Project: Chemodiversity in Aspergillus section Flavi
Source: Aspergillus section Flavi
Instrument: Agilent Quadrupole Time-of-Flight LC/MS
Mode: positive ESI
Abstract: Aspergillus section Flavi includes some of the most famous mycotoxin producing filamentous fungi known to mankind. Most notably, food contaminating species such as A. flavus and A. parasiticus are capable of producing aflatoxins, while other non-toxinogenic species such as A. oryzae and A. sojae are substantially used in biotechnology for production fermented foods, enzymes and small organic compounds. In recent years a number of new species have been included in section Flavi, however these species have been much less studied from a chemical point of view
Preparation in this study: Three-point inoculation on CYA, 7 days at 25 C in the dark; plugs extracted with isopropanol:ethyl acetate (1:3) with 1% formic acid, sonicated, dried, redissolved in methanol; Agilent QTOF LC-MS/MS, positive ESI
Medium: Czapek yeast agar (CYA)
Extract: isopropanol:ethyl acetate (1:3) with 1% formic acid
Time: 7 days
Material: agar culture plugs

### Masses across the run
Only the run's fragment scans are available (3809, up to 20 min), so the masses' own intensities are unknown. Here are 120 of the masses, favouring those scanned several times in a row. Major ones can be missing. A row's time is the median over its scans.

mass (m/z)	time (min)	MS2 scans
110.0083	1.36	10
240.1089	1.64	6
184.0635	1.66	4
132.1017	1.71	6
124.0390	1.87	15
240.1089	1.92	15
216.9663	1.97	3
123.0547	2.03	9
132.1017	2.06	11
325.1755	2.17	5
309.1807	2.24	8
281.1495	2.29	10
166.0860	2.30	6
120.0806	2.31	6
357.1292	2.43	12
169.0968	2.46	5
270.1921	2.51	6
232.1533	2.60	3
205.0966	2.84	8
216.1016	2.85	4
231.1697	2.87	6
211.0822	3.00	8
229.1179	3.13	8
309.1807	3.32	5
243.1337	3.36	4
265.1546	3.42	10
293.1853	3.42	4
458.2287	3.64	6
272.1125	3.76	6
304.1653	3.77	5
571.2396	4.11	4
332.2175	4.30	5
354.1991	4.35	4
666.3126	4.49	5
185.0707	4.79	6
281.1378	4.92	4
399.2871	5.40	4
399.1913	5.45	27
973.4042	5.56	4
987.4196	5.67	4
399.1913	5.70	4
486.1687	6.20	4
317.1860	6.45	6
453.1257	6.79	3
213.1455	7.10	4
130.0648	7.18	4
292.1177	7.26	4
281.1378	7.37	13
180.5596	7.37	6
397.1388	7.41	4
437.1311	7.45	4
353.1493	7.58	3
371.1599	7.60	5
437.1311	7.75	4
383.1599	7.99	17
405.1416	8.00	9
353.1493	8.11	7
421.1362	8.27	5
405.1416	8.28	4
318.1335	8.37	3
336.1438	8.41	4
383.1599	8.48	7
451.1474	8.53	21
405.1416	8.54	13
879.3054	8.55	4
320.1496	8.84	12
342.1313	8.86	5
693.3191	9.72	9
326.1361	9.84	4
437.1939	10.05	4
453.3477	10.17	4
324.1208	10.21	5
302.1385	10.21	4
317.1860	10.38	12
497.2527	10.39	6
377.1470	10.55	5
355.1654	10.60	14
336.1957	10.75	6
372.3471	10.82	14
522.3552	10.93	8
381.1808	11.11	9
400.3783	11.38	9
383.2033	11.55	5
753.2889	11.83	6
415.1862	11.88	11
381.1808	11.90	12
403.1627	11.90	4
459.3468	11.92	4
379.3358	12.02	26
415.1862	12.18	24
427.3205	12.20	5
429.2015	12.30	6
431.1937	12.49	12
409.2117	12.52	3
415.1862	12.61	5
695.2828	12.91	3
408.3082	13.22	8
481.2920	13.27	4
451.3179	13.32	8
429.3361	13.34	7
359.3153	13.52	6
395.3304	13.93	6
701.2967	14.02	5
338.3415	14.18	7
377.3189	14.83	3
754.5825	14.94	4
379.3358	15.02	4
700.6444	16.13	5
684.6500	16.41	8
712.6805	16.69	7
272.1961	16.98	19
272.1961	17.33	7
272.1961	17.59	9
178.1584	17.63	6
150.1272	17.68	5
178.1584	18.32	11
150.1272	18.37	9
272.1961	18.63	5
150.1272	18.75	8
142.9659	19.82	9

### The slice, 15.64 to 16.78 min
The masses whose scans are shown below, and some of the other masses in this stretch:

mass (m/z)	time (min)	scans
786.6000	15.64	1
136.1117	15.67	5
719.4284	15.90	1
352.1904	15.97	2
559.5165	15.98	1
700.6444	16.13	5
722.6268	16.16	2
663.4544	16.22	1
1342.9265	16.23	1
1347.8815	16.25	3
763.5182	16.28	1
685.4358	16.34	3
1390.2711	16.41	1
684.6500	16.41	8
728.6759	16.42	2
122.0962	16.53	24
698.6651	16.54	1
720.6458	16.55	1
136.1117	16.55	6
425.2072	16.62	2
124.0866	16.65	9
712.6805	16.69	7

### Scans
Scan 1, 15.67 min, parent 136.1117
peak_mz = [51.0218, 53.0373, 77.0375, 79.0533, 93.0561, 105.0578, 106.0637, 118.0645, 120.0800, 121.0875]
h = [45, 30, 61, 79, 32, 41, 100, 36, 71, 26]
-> Composition C9H14N+; not identified further.
Annotated peaks:
- 51.0218 C4H3+
- 77.0375 C6H5+
- 79.0533 C6H7+
- 93.0561 C6H7N+•
- 120.0800 C8H10N+
- 121.0875 C8H11N+•

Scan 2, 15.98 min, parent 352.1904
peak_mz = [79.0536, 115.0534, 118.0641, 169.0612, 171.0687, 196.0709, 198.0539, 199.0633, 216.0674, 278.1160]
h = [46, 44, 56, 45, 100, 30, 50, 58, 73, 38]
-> Best ion formula, uncertain: C22H26NO3+. A better scan would help confirm this.

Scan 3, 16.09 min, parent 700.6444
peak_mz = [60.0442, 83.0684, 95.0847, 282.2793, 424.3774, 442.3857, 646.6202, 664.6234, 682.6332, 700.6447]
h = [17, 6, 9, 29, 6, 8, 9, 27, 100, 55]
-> A weak lead: Cer 42:0;O5, C42H85NO6, [M+H]+.
Annotated peaks:
- 60.0442 C2H6NO+
- 95.0847 C7H11+
- 282.2793 C18H36NO+
- 442.3857 C26H52NO4+
- 664.6234 C42H82NO4+
- 682.6332 C42H84NO5+
- 700.6447 C42H86NO6+ precursor

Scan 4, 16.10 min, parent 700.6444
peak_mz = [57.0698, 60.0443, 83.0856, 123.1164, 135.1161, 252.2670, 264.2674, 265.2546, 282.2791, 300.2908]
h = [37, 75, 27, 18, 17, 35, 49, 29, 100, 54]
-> A weak lead: Cer 42:0;O5, C42H85NO6, [M+H]+.
Annotated peaks:
- 57.0698 C4H9+
- 60.0443 C2H6NO+
- 83.0856 C6H11+
- 123.1164 C9H15+
- 135.1161 C10H15+
- 252.2670 C17H34N+
- 264.2674 C18H34N+
- 282.2791 C18H36NO+
- 300.2908 C18H38NO2+

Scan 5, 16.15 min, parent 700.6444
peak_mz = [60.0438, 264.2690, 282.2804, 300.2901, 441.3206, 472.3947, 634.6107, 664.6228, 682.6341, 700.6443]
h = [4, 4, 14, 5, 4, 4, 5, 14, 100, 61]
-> A weak lead: Cer 42:0;O5, C42H85NO6, [M+H]+.
Annotated peaks:
- 60.0438 C2H6NO+
- 264.2690 C18H34N+
- 300.2901 C18H38NO2+
- 634.6107 C41H80NO3+
- 664.6228 C42H82NO4+
- 682.6341 C42H84NO5+
- 700.6443 C42H86NO6+ precursor

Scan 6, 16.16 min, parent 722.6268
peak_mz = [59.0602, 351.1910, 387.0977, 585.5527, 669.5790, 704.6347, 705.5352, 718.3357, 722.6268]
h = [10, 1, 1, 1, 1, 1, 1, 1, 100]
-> Comes out with scan 3, and the two masses fit one molecule, C42H85NO6, as [M+H]+ there and [M+Na]+ here. So this ion is probably C42H85NNaO6+.

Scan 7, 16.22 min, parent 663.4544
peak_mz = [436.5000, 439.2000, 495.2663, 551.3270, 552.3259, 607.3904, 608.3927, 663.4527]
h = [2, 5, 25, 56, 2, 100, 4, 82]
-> Level 3: C42H63O4P | [M+H]+ | Tris(2,4-di-tert-butylphenyl)phosphate or isomer | CC(C)(C)c1ccc(OP(=O)(Oc2ccc(C(C)(C)C)cc2C(C)(C)C)Oc2ccc(C(C)(C)C)cc2C(C)(C)C)c(C(C)(C)C)c1. Belongs to Organic phosphoric acids and derivatives.
Annotated peaks:
- 439.2000 C26H32O4P+
- 495.2663 C30H40O4P+
- 551.3270 C34H48O4P+
- 607.3904 C38H56O4P+
- 663.4527 C42H64O4P+ precursor

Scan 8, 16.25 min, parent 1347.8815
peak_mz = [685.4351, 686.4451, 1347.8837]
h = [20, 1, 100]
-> Comes out with scan 7, and the two masses fit one molecule, C42H63O4P, as [M+H]+ there and [2M+Na]+ here. So this ion is probably C84H126NaO8P2+.

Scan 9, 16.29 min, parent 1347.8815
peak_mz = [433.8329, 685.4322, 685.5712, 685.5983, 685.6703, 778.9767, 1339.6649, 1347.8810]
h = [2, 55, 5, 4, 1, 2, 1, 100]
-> Comes out with scan 7, and the two masses fit one molecule, C42H63O4P, as [M+H]+ there and [2M+Na]+ here. That would make the ion C84H126NaO8P2+.

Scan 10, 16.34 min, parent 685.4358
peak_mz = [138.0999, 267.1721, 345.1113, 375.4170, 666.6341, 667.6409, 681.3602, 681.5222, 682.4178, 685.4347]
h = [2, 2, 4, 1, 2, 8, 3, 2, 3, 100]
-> Best ion formula, uncertain: C42H63NaO4P+. This ion alone may not settle the call.

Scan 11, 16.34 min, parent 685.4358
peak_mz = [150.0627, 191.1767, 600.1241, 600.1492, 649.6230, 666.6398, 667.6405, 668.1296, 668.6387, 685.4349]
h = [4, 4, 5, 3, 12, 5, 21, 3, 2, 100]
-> Composition C42H63NaO4P+; not identified further. This ion alone may not settle the call.

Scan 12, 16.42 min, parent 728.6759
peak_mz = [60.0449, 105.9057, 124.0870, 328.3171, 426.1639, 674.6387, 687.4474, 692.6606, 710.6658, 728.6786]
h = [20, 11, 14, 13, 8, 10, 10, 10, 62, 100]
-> A weak lead: Cer 44:0;O5, C44H89NO6, [M+H]+.
Annotated peaks:
- 60.0449 C2H6NO+
- 674.6387 C44H84NO3+
- 710.6658 C44H88NO5+
- 728.6786 C44H90NO6+ precursor

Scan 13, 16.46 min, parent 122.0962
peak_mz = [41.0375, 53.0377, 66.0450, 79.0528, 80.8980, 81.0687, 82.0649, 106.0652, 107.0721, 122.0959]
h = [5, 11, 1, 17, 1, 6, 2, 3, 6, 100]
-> Composition C8H12N+; not identified further. Class: Pyridines and derivatives.
Annotated peaks:
- 41.0375 C3H5+
- 53.0377 C4H5+
- 81.0687 C6H9+
- 82.0649 C5H8N+
- 106.0652 C7H8N+
- 107.0721 C7H9N+•
- 122.0959 C8H12N+ precursor

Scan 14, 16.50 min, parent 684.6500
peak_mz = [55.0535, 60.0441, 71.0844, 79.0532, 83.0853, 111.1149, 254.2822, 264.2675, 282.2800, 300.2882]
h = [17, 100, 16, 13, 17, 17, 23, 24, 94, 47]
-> Probably Cer 42:0;O4, C42H85NO5, as [M+H]+.
Annotated peaks:
- 55.0535 C4H7+
- 60.0441 C2H6NO+
- 71.0844 C5H11+
- 79.0532 C6H7+
- 83.0853 C6H11+
- 254.2822 C17H36N+
- 264.2675 C18H34N+
- 282.2800 C18H36NO+
- 300.2882 C18H38NO2+

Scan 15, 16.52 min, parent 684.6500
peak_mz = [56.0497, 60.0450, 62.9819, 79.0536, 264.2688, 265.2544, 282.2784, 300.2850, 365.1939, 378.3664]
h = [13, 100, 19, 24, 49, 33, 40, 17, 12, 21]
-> A weak lead: Cer 42:0;O4, C42H85NO5, [M+H]+.
Annotated peaks:
- 56.0497 C3H6N+
- 60.0450 C2H6NO+
- 79.0536 C6H7+
- 264.2688 C18H34N+
- 282.2784 C18H36NO+

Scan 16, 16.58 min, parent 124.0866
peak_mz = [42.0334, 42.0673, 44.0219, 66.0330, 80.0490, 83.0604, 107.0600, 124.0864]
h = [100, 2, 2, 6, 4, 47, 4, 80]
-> Composition C6H10N3+; not identified further.
Annotated peaks:
- 42.0334 C2H4N+
- 66.0330 C4H4N+
- 83.0604 C4H7N2+
- 124.0864 C6H10N3+ precursor

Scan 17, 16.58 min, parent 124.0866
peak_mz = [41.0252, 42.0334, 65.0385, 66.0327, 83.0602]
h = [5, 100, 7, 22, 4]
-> Ion C6H10N3+, likely [M+H]+ of C6H9N3; structure open.
Annotated peaks:
- 42.0334 C2H4N+
- 65.0385 C5H5+
- 66.0327 C4H4N+
Chance of each structure for C6H9N3 [M+H]+:
- 2,4,6-trimethyl-1,3,5-triazine, Cc1nc(C)nc(C)n1 0.23
- not listed 0.77

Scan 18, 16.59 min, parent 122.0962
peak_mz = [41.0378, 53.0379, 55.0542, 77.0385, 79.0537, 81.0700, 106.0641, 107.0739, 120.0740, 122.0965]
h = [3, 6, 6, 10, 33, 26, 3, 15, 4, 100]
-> Composition C8H12N+; not identified further. Class: Pyridines and derivatives.
Annotated peaks:
- 41.0378 C3H5+
- 53.0379 C4H5+
- 55.0542 C4H7+
- 77.0385 C6H5+
- 79.0537 C6H7+
- 81.0700 C6H9+
- 106.0641 C7H8N+
- 122.0965 C8H12N+ precursor

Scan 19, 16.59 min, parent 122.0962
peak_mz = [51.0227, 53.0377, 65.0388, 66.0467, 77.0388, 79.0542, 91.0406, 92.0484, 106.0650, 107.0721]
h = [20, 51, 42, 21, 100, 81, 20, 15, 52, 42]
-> Composition C8H12N+; not identified further.
Annotated peaks:
- 51.0227 C4H3+
- 53.0377 C4H5+
- 65.0388 C5H5+
- 77.0388 C6H5+
- 79.0542 C6H7+
- 92.0484 C6H6N+
- 106.0650 C7H8N+
- 107.0721 C7H9N+•

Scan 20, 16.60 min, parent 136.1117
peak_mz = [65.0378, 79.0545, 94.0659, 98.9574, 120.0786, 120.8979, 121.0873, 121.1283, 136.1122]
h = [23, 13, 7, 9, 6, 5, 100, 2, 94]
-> Composition C9H14N+; not identified further.
Annotated peaks:
- 65.0378 C5H5+
- 79.0545 C6H7+
- 94.0659 C6H8N+
- 121.0873 C8H11N+•
- 136.1122 C9H14N+ precursor

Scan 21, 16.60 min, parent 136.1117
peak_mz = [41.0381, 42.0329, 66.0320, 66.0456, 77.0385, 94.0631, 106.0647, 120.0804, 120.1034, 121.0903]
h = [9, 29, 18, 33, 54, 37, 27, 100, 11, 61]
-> Composition C9H14N+; not identified further.
Annotated peaks:
- 41.0381 C3H5+
- 42.0329 C2H4N+
- 77.0385 C6H5+
- 106.0647 C7H8N+
- 120.0804 C8H10N+

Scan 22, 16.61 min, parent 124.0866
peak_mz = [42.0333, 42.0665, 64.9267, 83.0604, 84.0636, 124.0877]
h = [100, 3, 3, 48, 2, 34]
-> Composition C6H10N3+; not identified further.
Annotated peaks:
- 42.0333 C2H4N+
- 83.0604 C4H7N2+
- 124.0877 C6H10N3+ precursor

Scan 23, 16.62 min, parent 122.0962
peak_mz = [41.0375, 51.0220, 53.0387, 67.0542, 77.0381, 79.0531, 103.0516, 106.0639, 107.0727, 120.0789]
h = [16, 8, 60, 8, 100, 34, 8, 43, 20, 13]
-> Composition C8H12N+; not identified further. Class: Pyridines and derivatives.
Annotated peaks:
- 41.0375 C3H5+
- 51.0220 C4H3+
- 53.0387 C4H5+
- 67.0542 C5H7+
- 77.0381 C6H5+
- 79.0531 C6H7+
- 106.0639 C7H8N+
- 107.0727 C7H9N+•

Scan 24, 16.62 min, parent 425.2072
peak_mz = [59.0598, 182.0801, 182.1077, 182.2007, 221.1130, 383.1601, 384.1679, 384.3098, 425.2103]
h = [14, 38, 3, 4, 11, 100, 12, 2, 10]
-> Best ion formula, uncertain: C24H29N2O5+. A better scan would help confirm this.
Annotated peaks:
- 59.0598 C2H7N2+
- 182.0801 C9H12NO3+
- 221.1130 C8H17N2O5+
- 383.1601 C21H23N2O5+
- 384.1679 C21H24N2O5+•
- 425.2103 C24H29N2O5+ precursor

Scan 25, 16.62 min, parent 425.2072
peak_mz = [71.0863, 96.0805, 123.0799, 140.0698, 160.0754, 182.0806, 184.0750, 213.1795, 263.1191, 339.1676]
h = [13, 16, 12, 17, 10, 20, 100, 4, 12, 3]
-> Low-mass fragments fit 96.0805 C6H10N+, 71.0863 C5H11+.

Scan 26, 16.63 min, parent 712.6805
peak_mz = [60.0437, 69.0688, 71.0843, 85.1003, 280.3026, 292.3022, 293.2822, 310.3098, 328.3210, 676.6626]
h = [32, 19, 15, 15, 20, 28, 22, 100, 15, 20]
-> Composition C44H90NO5+; not identified further. Class: Sphingolipids.
Annotated peaks:
- 60.0437 C2H6NO+
- 69.0688 C5H9+
- 71.0843 C5H11+
- 85.1003 C6H13+
- 293.2822 C20H37O+
- 310.3098 C20H40NO+
- 328.3210 C20H42NO2+
- 676.6626 C44H86NO3+

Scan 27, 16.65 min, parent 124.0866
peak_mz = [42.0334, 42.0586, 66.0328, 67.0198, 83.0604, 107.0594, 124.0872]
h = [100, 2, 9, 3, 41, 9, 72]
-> Composition C6H10N3+; not identified further.
Annotated peaks:
- 42.0334 C2H4N+
- 66.0328 C4H4N+
- 83.0604 C4H7N2+
- 107.0594 C6H7N2+
- 124.0872 C6H10N3+ precursor

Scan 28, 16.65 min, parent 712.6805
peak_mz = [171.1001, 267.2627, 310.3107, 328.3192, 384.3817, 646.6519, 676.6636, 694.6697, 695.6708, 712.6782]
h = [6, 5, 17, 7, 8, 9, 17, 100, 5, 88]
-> Ion C44H90NO5+, likely [M+H]+ of C44H89NO5; structure open. Class: Sphingolipids.
Annotated peaks:
- 171.1001 C9H15O3+
- 310.3107 C20H40NO+
- 328.3192 C20H42NO2+
- 384.3817 C24H50NO2+
- 646.6519 C43H84NO2+
- 694.6697 C44H88NO4+
- 712.6782 C44H90NO5+ precursor

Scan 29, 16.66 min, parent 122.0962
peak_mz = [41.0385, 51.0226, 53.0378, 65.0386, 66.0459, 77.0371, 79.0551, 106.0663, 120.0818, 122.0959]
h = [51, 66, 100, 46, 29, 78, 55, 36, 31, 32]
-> Composition C8H12N+; not identified further.
Annotated peaks:
- 41.0385 C3H5+
- 51.0226 C4H3+
- 53.0378 C4H5+
- 65.0386 C5H5+
- 122.0959 C8H12N+ precursor

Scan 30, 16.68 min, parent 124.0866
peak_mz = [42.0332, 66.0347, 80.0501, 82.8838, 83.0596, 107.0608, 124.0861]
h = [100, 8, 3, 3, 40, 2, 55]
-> Composition C6H10N3+; not identified further.
Annotated peaks:
- 42.0332 C2H4N+
- 83.0596 C4H7N2+
- 124.0861 C6H10N3+ precursor

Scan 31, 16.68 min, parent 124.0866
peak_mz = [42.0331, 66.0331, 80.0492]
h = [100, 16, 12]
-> Composition C6H10N3+; not identified further.
Annotated peaks:
- 42.0331 C2H4N+
- 66.0331 C4H4N+
- 80.0492 C5H6N+

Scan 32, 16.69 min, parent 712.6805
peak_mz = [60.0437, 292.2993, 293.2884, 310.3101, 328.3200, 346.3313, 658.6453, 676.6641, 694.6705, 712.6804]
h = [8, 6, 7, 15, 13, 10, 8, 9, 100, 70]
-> Ion C44H90NO5+, likely [M+H]+ of C44H89NO5; structure open. Class: Sphingolipids.
Annotated peaks:
- 60.0437 C2H6NO+
- 292.2993 C20H38N+
- 310.3101 C20H40NO+
- 328.3200 C20H42NO2+
- 346.3313 C20H44NO3+
- 658.6453 C44H84NO2+
- 694.6705 C44H88NO4+
- 712.6804 C44H90NO5+ precursor

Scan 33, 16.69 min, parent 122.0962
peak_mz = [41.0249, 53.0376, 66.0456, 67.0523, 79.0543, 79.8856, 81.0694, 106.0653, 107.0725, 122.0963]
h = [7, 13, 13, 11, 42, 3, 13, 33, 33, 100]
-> Composition C8H12N+; not identified further. Class: Pyridines and derivatives.
Annotated peaks:
- 53.0376 C4H5+
- 79.0543 C6H7+
- 81.0694 C6H9+
- 106.0653 C7H8N+
- 107.0725 C7H9N+•
- 122.0963 C8H12N+ precursor

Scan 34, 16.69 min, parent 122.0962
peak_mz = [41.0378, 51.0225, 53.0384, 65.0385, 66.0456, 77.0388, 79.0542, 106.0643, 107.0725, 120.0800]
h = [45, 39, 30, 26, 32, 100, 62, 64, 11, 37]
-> Ion C8H12N+, likely [M+H]+ of C8H11N; structure open.
Annotated peaks:
- 41.0378 C3H5+
- 51.0225 C4H3+
- 53.0384 C4H5+
- 65.0385 C5H5+
- 77.0388 C6H5+
- 79.0542 C6H7+
- 106.0643 C7H8N+
- 107.0725 C7H9N+•
Chance of each structure for C8H11N [M+H]+:
- 2,4,6-Trimethylpyridine, Cc1cc(C)nc(C)c1 0.28
- 2,3,6-trimethylpyridine, Cc1ccc(C)c(C)n1 0.06
- 2,3,5-Trimethylpyridine, Cc1cnc(C)c(C)c1 0.04
- not listed 0.62

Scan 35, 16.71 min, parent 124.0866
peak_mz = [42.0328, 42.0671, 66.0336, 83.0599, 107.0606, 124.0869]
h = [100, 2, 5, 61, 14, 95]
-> Composition C6H10N3+; not identified further.
Annotated peaks:
- 42.0328 C2H4N+
- 66.0336 C4H4N+
- 83.0599 C4H7N2+
- 107.0606 C6H7N2+
- 124.0869 C6H10N3+ precursor

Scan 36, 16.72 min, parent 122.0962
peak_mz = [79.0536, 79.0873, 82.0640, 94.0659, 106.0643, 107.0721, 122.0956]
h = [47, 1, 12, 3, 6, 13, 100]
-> Ion C8H12N+, likely [M+H]+ of C8H11N; structure open. Class: Pyridines and derivatives.
Annotated peaks:
- 79.0536 C6H7+
- 82.0640 C5H8N+
- 94.0659 C6H8N+
- 106.0643 C7H8N+
- 107.0721 C7H9N+•
- 122.0956 C8H12N+ precursor
Chance of each structure for C8H11N [M+H]+:
- 2,4,6-Trimethylpyridine, Cc1cc(C)nc(C)c1 0.48
- 2,3,6-trimethylpyridine, Cc1ccc(C)c(C)n1 0.06
- not listed 0.46

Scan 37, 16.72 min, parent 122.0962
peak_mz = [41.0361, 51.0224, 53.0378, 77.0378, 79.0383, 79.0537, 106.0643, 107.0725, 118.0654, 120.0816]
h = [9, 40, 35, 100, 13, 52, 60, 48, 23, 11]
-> Ion C8H12N+, likely [M+H]+ of C8H11N; structure open. Class: Pyridines and derivatives.
Annotated peaks:
- 51.0224 C4H3+
- 53.0378 C4H5+
- 77.0378 C6H5+
- 79.0537 C6H7+
- 106.0643 C7H8N+
- 107.0725 C7H9N+•
Chance of each structure for C8H11N [M+H]+:
- 2,4,6-Trimethylpyridine, Cc1cc(C)nc(C)c1 0.28
- 2,3,6-trimethylpyridine, Cc1ccc(C)c(C)n1 0.06
- 2,3,5-Trimethylpyridine, Cc1cnc(C)c(C)c1 0.04
- not listed 0.62

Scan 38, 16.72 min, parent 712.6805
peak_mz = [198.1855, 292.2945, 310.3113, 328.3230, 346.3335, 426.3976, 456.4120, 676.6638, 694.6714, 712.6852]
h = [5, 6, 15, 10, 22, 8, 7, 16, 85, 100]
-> Candidate ion formulas, none certain: C44H90NO5+ 0.86. If right, neutral C44H89NO5, [M+H]+. Assuming C44H90NO5+: peaks explained: 694.6714 C44H88NO4+, 310.3113 C20H40NO+, 198.1855 C12H24NO+. Precursor loses H2O to 694.6714.

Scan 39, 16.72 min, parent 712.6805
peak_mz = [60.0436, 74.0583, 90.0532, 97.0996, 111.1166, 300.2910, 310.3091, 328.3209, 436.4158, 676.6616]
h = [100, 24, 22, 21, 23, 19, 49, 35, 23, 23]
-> Ion C44H90NO5+, likely [M+H]+ of C44H89NO5; structure open.
Annotated peaks:
- 60.0436 C2H6NO+
- 111.1166 C8H15+
- 310.3091 C20H40NO+
- 328.3209 C20H42NO2+
- 676.6616 C44H86NO3+

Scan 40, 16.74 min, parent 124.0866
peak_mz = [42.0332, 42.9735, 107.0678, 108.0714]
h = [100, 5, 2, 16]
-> Ion C6H10N3+, likely [M+H]+ of C6H9N3; structure open.
Annotated peaks:
- 42.0332 C2H4N+
Chance of each structure for C6H9N3 [M+H]+:
- benzene-1,3,5-triamine, Nc1cc(N)cc(N)c1 0.37
- benzene-1,2,4-triamine, Nc1ccc(N)c(N)c1 0.14
- 6-ethylidenepyridazin-1-amine, CC=C1C=CC=NN1N 0.06
- not listed 0.43

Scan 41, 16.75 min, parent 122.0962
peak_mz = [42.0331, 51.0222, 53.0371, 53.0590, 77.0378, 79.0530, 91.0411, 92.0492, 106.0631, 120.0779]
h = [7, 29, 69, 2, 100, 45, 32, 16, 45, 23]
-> Composition C8H12N+; not identified further. Class: Pyridines and derivatives.
Annotated peaks:
- 42.0331 C2H4N+
- 51.0222 C4H3+
- 77.0378 C6H5+
- 79.0530 C6H7+
- 92.0492 C6H6N+

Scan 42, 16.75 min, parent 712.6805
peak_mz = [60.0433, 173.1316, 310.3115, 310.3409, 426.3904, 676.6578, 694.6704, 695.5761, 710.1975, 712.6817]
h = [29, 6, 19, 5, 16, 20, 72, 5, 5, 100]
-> Ion C44H90NO5+, likely [M+H]+ of C44H89NO5; structure open. Class: Sphingolipids.
Annotated peaks:
- 60.0433 C2H6NO+
- 173.1316 C13H17+
- 310.3115 C20H40NO+
- 426.3904 C26H52NO3+
- 676.6578 C44H86NO3+
- 694.6704 C44H88NO4+
- 712.6817 C44H90NO5+ precursor

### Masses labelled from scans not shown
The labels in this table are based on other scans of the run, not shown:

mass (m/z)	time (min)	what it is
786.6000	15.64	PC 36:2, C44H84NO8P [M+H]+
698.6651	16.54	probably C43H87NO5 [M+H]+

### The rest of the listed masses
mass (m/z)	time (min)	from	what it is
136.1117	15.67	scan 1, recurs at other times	C9H14N+ (perhaps background, or a peak's tail)
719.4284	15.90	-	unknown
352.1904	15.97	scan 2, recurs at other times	tentatively C22H26NO3+ (perhaps background, or a peak's tail)
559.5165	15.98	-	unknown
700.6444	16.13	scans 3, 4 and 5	tentatively Cer 42:0;O5, C42H85NO6 [M+H]+
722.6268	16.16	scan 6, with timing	probably [M+Na]+ of the molecule that gives 700.6444 (tentatively Cer 42:0;O5)
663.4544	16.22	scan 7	tentatively Tris(2,4-di-tert-butylphenyl)phosphate or an isomer, C42H63O4P [M+H]+, usually a lab contaminant
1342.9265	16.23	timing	probably [2M+NH4]+ of the molecule that gives 663.4544 (tentatively Tris(2,4-di-tert-butylphenyl)phosphate or an isomer), usually a lab contaminant
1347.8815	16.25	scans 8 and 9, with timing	probably [2M+Na]+ of the molecule that gives 663.4544 (tentatively Tris(2,4-di-tert-butylphenyl)phosphate or an isomer), usually a lab contaminant
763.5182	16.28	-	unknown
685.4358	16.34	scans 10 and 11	tentatively C42H63NaO4P+
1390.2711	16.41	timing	probably [2M+Na]+ of the molecule that gives 684.6500 (likely Cer 42:0;O4)
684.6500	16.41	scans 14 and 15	likely Cer 42:0;O4, C42H85NO5 [M+H]+
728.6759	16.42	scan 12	tentatively Cer 44:0;O5, C44H89NO6 [M+H]+
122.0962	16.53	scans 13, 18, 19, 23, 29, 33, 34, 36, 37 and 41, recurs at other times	probably C8H11N [M+H]+ (perhaps background, or a peak's tail)
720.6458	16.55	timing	probably [M+Na]+ of the molecule that gives 698.6651 (C43H87NO5)
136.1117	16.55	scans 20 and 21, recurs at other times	C9H14N+ (perhaps background, or a peak's tail)
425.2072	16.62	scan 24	tentatively C24H29N2O5+
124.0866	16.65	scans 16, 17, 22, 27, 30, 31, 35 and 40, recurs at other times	probably C6H9N3 [M+H]+ (perhaps background, or a peak's tail)
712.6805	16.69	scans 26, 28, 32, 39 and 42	probably C44H89NO5 [M+H]+

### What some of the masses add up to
- At 16.13 min, 2 masses probably come from one molecule, tentatively Cer 42:0;O5 (C42H85NO6): 700.6444 [M+H]+ and 722.6268 [M+Na]+.
- At 16.22 min, 3 masses probably come from one molecule, tentatively Tris(2,4-di-tert-butylphenyl)phosphate or an isomer (C42H63O4P), usually a lab contaminant: 663.4544 [M+H]+, 1347.8815 [2M+Na]+ and 1342.9265 [2M+NH4]+.
- At 16.41 min, 2 masses probably come from one molecule, likely Cer 42:0;O4 (C42H85NO5): 684.6500 [M+H]+ and 1390.2711 [2M+Na]+.
- At 16.54 min, 2 masses probably come from one molecule, C43H87NO5: 698.6651 [M+H]+ and 720.6458 [M+Na]+.